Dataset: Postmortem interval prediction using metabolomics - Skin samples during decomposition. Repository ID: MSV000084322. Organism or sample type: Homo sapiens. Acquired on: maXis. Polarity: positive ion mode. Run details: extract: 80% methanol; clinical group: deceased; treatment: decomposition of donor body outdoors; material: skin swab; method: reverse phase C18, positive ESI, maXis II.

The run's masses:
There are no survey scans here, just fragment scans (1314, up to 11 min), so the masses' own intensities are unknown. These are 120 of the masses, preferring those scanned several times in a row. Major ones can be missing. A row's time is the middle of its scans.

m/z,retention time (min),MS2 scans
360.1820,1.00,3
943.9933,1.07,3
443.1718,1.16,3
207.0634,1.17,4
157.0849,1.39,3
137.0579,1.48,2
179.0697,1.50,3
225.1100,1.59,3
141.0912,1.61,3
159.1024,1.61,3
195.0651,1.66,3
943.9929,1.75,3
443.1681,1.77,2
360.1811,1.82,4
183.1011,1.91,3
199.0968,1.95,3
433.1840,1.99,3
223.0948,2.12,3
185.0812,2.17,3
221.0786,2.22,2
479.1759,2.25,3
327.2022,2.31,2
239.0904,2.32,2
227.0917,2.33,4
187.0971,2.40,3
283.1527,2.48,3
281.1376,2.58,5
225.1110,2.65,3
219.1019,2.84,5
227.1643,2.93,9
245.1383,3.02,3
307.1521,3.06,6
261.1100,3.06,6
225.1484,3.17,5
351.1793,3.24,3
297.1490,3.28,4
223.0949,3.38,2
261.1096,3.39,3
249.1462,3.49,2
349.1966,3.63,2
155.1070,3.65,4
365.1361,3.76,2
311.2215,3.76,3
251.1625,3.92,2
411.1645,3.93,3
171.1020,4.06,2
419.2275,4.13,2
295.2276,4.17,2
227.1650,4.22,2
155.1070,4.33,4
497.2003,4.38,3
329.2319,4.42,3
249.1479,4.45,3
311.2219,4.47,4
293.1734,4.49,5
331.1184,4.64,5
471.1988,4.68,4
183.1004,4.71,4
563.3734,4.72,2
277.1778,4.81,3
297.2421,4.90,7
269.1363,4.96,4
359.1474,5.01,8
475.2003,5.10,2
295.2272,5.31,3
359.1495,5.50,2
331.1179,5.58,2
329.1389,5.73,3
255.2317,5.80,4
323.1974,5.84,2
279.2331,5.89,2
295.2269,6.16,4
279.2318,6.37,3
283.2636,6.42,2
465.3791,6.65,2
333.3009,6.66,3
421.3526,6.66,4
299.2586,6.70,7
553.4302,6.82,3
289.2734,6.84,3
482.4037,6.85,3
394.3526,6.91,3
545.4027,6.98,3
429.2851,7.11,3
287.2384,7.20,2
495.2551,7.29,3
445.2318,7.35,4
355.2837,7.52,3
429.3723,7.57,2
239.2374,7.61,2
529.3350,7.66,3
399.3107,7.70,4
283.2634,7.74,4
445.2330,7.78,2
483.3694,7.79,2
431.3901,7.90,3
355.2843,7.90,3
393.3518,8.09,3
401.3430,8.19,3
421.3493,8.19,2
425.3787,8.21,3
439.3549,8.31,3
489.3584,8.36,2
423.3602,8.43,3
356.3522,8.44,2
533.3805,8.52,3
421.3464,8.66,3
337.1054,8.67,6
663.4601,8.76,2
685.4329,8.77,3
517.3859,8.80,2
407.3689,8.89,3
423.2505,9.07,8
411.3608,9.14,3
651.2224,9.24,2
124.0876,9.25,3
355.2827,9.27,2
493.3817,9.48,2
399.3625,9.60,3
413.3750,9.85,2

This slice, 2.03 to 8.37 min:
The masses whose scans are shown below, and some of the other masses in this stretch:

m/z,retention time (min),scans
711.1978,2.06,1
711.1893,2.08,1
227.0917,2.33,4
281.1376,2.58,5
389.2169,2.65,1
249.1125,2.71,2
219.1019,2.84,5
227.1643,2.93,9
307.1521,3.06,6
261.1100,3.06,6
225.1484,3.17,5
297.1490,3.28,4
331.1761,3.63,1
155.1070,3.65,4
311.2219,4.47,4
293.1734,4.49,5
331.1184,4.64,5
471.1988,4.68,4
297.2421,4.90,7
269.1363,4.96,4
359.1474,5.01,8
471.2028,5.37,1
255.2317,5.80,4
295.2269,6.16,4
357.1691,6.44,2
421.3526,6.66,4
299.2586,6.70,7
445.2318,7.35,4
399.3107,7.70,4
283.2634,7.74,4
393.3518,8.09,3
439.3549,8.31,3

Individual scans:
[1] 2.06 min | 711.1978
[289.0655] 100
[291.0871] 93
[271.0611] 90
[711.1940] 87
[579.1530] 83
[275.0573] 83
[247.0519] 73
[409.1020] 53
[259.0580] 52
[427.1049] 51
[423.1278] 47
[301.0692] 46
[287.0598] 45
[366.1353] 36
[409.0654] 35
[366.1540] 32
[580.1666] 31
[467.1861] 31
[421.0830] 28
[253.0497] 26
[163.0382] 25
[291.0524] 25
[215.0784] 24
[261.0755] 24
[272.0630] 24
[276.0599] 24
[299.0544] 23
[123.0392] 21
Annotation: Ion C35H35O16+, likely [M+H]+ of C35H34O16; structure open. Estimated probability 0.89. Class: Flavonoids. A better scan would help confirm this.
Candidates for C35H34O16 [M+H]+, with the chance of each:
  7% Oc1cc(O)c2c(c1)OC(c1ccc(O)c(O)c1)C(OC1OCC(O)C(O)C1O)C2c1c(O)cc(O)c2c1OC(c1ccc(O)c(O)c1)C(O)C2 (in silico)
  6% Oc1cc(O)c2c(c1)OC(c1ccc(O)c(O)c1)C(O)C2c1c(OC2OCC(O)C(O)C2O)cc(O)c2c1OC(c1ccc(O)c(O)c1)C(O)C2
  87% none of these
Peak formulas, by exact mass:
  m/z 711.1940 precursor
  m/z 579.1530 C30H27O12+
  m/z 467.1861 C30H27O5+
  m/z 423.1278 C20H23O10+
  m/z 421.0830 C12H21O16+
  m/z 409.1020 C15H21O13+
  m/z 409.0654 C14H17O14+
  m/z 301.0692 C16H13O6+
  m/z 299.0544 C16H11O6+
  m/z 291.0871 C15H15O6+
  m/z 291.0524 C14H11O7+
  m/z 287.0598 C8H15O11+
  m/z 275.0573 C14H11O6+
  m/z 271.0611 C15H11O5+
  m/z 261.0755 C14H13O5+
  m/z 259.0580 C14H11O5+
  m/z 253.0497 C15H9O4+
  m/z 215.0784 C6H15O8+
  m/z 163.0382 C9H7O3+

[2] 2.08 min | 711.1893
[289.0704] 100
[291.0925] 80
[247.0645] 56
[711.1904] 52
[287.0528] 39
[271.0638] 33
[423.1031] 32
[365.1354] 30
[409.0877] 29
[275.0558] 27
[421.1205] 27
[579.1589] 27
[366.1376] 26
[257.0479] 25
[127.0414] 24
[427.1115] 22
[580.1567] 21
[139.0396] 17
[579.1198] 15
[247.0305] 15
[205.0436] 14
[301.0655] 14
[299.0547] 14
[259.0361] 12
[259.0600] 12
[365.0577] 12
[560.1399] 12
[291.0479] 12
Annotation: Ion C35H35O16+, likely [M+H]+ of C35H34O16; structure open. Estimated probability 0.91. Class: Flavonoids.
Candidates for C35H34O16 [M+H]+, with the chance of each:
  9% Oc1cc(O)c2c(c1)OC(c1ccc(O)c(O)c1)C(OC1OCC(O)C(O)C1O)C2c1c(O)cc(O)c2c1OC(c1ccc(O)c(O)c1)C(O)C2 (in silico)
  7% Oc1cc(O)c2c(c1)OC(c1ccc(O)c(O)c1)C(O)C2c1c(OC2OCC(O)C(O)C2O)cc(O)c2c1OC(c1ccc(O)c(O)c1)C(O)C2
  84% none of these
Peak formulas, by exact mass:
  m/z 711.1904 precursor
  m/z 579.1589 C34H27O9+
  m/z 579.1198 C29H23O13+
  m/z 427.1115 C15H23O14+
  m/z 423.1031 C23H19O8+
  m/z 409.0877 C22H17O8+
  m/z 299.0547 C16H11O6+
  m/z 291.0925 C8H19O11+
  m/z 291.0479 C14H11O7+
  m/z 289.0704 C15H13O6+
  m/z 287.0528 C15H11O6+
  m/z 275.0558 C14H11O6+
  m/z 271.0638 C8H15O10+
  m/z 259.0600 C14H11O5+
  m/z 257.0479 C7H13O10+
  m/z 247.0645 C6H15O10+
  m/z 139.0396 C7H7O3+

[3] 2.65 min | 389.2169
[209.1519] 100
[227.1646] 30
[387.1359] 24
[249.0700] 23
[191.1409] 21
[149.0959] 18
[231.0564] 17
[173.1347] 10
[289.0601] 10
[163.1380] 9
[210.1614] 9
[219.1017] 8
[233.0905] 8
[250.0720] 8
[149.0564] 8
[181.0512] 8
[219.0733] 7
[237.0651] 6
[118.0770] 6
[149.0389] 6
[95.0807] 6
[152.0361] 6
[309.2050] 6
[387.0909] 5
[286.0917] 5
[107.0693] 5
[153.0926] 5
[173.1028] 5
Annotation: Ion C19H33O8+, likely [M+H]+ of C19H32O8; structure open. Estimated probability 0.93.
Candidates for C19H32O8 [M+H]+, with the chance of each:
  21% icariside B5, CC1=CC(=O)CC(C)(C)C1(O)CCC(C)OC1OC(CO)C(O)C(O)C1O
  6% Phlomuroside, CC(C=CC12OC1(C)CC(O)CC2(C)C)OC1OC(CO)C(O)C(O)C1O
  4% 9,13-Dihydroxy-4-megastigmen-3-one 9-glucoside, CC(CCC1C(CO)=CC(=O)CC1(C)C)OC1OC(CO)C(O)C(O)C1O
  69% none of these
Peak formulas, by exact mass:
  m/z 309.2050 C18H29O4+
  m/z 227.1646 C13H23O3+
  m/z 209.1519 C13H21O2+
  m/z 181.0512 C9H9O4+
  m/z 153.0926 C9H13O2+
  m/z 149.0959 C10H13O+
  m/z 107.0693 C4H11O3+

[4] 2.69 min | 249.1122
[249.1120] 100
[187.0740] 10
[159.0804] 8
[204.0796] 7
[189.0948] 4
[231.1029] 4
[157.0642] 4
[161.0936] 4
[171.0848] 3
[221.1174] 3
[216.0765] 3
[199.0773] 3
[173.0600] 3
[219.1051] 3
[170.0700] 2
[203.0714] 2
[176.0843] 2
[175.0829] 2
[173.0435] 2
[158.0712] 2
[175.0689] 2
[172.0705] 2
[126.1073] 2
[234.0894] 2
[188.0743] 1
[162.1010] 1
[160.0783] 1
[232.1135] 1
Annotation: Composition C14H17O4+; not identified further. Estimated probability 0.98.
Peak formulas, by exact mass:
  m/z 249.1120 precursor
  m/z 231.1029 C14H15O3+
  m/z 221.1174 C13H17O3+
  m/z 203.0714 C12H11O3+
  m/z 199.0773 C13H11O2+
  m/z 187.0740 C12H11O2+
  m/z 173.0600 C11H9O2+
  m/z 159.0804 C11H11O+
  m/z 157.0642 C11H9O+

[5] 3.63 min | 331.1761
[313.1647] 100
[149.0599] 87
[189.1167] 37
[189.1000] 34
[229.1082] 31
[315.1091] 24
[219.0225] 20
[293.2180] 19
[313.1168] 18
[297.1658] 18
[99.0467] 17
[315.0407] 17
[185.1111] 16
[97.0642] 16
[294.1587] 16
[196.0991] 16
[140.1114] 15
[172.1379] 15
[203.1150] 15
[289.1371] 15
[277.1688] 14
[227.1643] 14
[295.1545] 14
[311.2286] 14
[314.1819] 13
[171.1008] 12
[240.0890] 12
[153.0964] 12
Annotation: Losses from the precursor: H2O to 313.1647, 2 H2O to 295.1545. Formula candidates: C15H28N2O4P+ 0.45. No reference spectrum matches.

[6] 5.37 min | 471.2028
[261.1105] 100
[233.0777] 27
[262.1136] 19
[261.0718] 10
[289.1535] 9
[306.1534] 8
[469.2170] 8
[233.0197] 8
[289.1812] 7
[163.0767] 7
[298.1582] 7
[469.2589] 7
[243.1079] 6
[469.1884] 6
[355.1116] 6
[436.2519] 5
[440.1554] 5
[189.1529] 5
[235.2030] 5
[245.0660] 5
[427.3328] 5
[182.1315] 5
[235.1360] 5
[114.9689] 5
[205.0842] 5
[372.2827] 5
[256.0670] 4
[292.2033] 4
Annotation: Ion formula probably C24H32NaO8+. A better scan would help confirm this. Estimated probability 0.73.
Peak formulas, by exact mass:
  m/z 355.1116 C18H20NaO6+
  m/z 289.1812 C18H25O3+
  m/z 289.1535 C19H22NaO+
  m/z 261.0718 C12H14NaO5+
  m/z 243.1079 C8H19O8+
  m/z 233.0777 C11H14NaO4+
  m/z 163.0767 C10H11O2+

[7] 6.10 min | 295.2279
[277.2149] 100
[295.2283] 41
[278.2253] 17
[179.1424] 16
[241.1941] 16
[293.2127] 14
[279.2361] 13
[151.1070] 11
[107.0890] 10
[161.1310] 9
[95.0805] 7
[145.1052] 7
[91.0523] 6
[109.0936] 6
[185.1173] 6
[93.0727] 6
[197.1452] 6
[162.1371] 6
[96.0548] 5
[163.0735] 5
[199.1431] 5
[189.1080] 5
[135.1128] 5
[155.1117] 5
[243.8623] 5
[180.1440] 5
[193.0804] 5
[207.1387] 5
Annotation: Ion formula probably C18H31O3+. Estimated probability 0.86.
Peak formulas, by exact mass:
  m/z 295.2283 precursor
  m/z 277.2149 C18H29O2+
  m/z 241.1941 C18H25+
  m/z 207.1387 C13H19O2+
  m/z 185.1173 C10H17O3+
  m/z 179.1424 C12H19O+
  m/z 161.1310 C12H17+

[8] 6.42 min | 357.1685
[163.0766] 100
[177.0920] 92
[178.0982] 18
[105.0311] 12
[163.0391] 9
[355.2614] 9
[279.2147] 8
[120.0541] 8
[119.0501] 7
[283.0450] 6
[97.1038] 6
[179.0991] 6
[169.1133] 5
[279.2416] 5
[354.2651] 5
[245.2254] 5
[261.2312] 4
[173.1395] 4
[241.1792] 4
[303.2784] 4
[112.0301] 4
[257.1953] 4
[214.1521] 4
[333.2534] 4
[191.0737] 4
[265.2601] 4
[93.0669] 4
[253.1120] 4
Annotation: Composition C21H25O5+; not identified further. Estimated probability 0.91.
Peak formulas, by exact mass:
  m/z 177.0920 C11H13O2+
  m/z 163.0766 C10H11O2+
  m/z 163.0391 C9H7O3+
  m/z 119.0501 C8H7O+

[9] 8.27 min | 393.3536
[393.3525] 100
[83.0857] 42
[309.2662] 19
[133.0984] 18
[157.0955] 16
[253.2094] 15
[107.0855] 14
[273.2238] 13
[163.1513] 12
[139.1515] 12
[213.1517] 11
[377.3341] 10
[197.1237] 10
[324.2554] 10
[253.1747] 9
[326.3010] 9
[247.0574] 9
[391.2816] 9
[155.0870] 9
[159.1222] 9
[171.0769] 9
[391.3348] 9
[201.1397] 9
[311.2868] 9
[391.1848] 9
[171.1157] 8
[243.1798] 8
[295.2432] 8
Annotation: Ion formula probably C29H45+. A better scan would help confirm this.

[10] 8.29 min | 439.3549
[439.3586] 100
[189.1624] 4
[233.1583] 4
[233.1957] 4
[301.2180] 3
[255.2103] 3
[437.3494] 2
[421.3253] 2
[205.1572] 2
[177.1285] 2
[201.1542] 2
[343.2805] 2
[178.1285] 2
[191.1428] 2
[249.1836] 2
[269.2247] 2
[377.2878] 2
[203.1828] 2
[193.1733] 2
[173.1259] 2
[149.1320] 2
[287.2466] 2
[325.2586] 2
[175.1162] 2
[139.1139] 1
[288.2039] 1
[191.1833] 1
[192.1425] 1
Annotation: Ion formula probably C30H47O2+.

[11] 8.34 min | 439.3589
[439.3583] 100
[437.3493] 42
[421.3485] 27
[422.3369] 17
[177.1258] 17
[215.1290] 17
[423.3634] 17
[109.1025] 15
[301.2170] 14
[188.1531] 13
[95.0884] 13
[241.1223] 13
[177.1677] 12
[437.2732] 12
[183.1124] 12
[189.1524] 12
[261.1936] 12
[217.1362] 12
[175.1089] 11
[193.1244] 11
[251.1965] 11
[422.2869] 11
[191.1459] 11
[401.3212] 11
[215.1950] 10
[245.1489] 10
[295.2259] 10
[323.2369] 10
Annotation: Ion formula probably C30H47O2+. A better scan would help confirm this.

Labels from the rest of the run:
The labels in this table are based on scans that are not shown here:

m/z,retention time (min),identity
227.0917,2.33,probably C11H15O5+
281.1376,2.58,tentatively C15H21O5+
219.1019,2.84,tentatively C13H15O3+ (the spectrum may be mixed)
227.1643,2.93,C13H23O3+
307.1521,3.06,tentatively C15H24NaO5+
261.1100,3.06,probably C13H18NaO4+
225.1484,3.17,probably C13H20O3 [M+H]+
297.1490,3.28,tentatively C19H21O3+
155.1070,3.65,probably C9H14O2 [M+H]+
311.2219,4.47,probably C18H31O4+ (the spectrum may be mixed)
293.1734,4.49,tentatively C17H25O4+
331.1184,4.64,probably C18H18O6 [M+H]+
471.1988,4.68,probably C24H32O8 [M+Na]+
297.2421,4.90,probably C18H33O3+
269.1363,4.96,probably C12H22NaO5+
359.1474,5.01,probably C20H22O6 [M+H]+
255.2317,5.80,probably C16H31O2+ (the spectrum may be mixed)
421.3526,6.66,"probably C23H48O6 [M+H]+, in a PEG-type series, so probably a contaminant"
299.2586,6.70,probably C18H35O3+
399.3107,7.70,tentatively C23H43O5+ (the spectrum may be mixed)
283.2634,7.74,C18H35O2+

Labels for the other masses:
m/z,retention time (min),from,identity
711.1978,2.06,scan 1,probably C35H34O16 [M+H]+
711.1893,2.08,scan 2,probably C35H34O16 [M+H]+
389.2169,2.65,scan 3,probably C19H32O8 [M+H]+
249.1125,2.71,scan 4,C14H17O4+
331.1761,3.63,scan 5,unassigned
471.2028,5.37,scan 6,tentatively C24H32NaO8+
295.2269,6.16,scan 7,tentatively C18H31O3+
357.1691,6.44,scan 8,C21H25O5+
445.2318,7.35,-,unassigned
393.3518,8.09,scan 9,tentatively C29H45+
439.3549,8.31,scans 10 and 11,tentatively C30H47O2+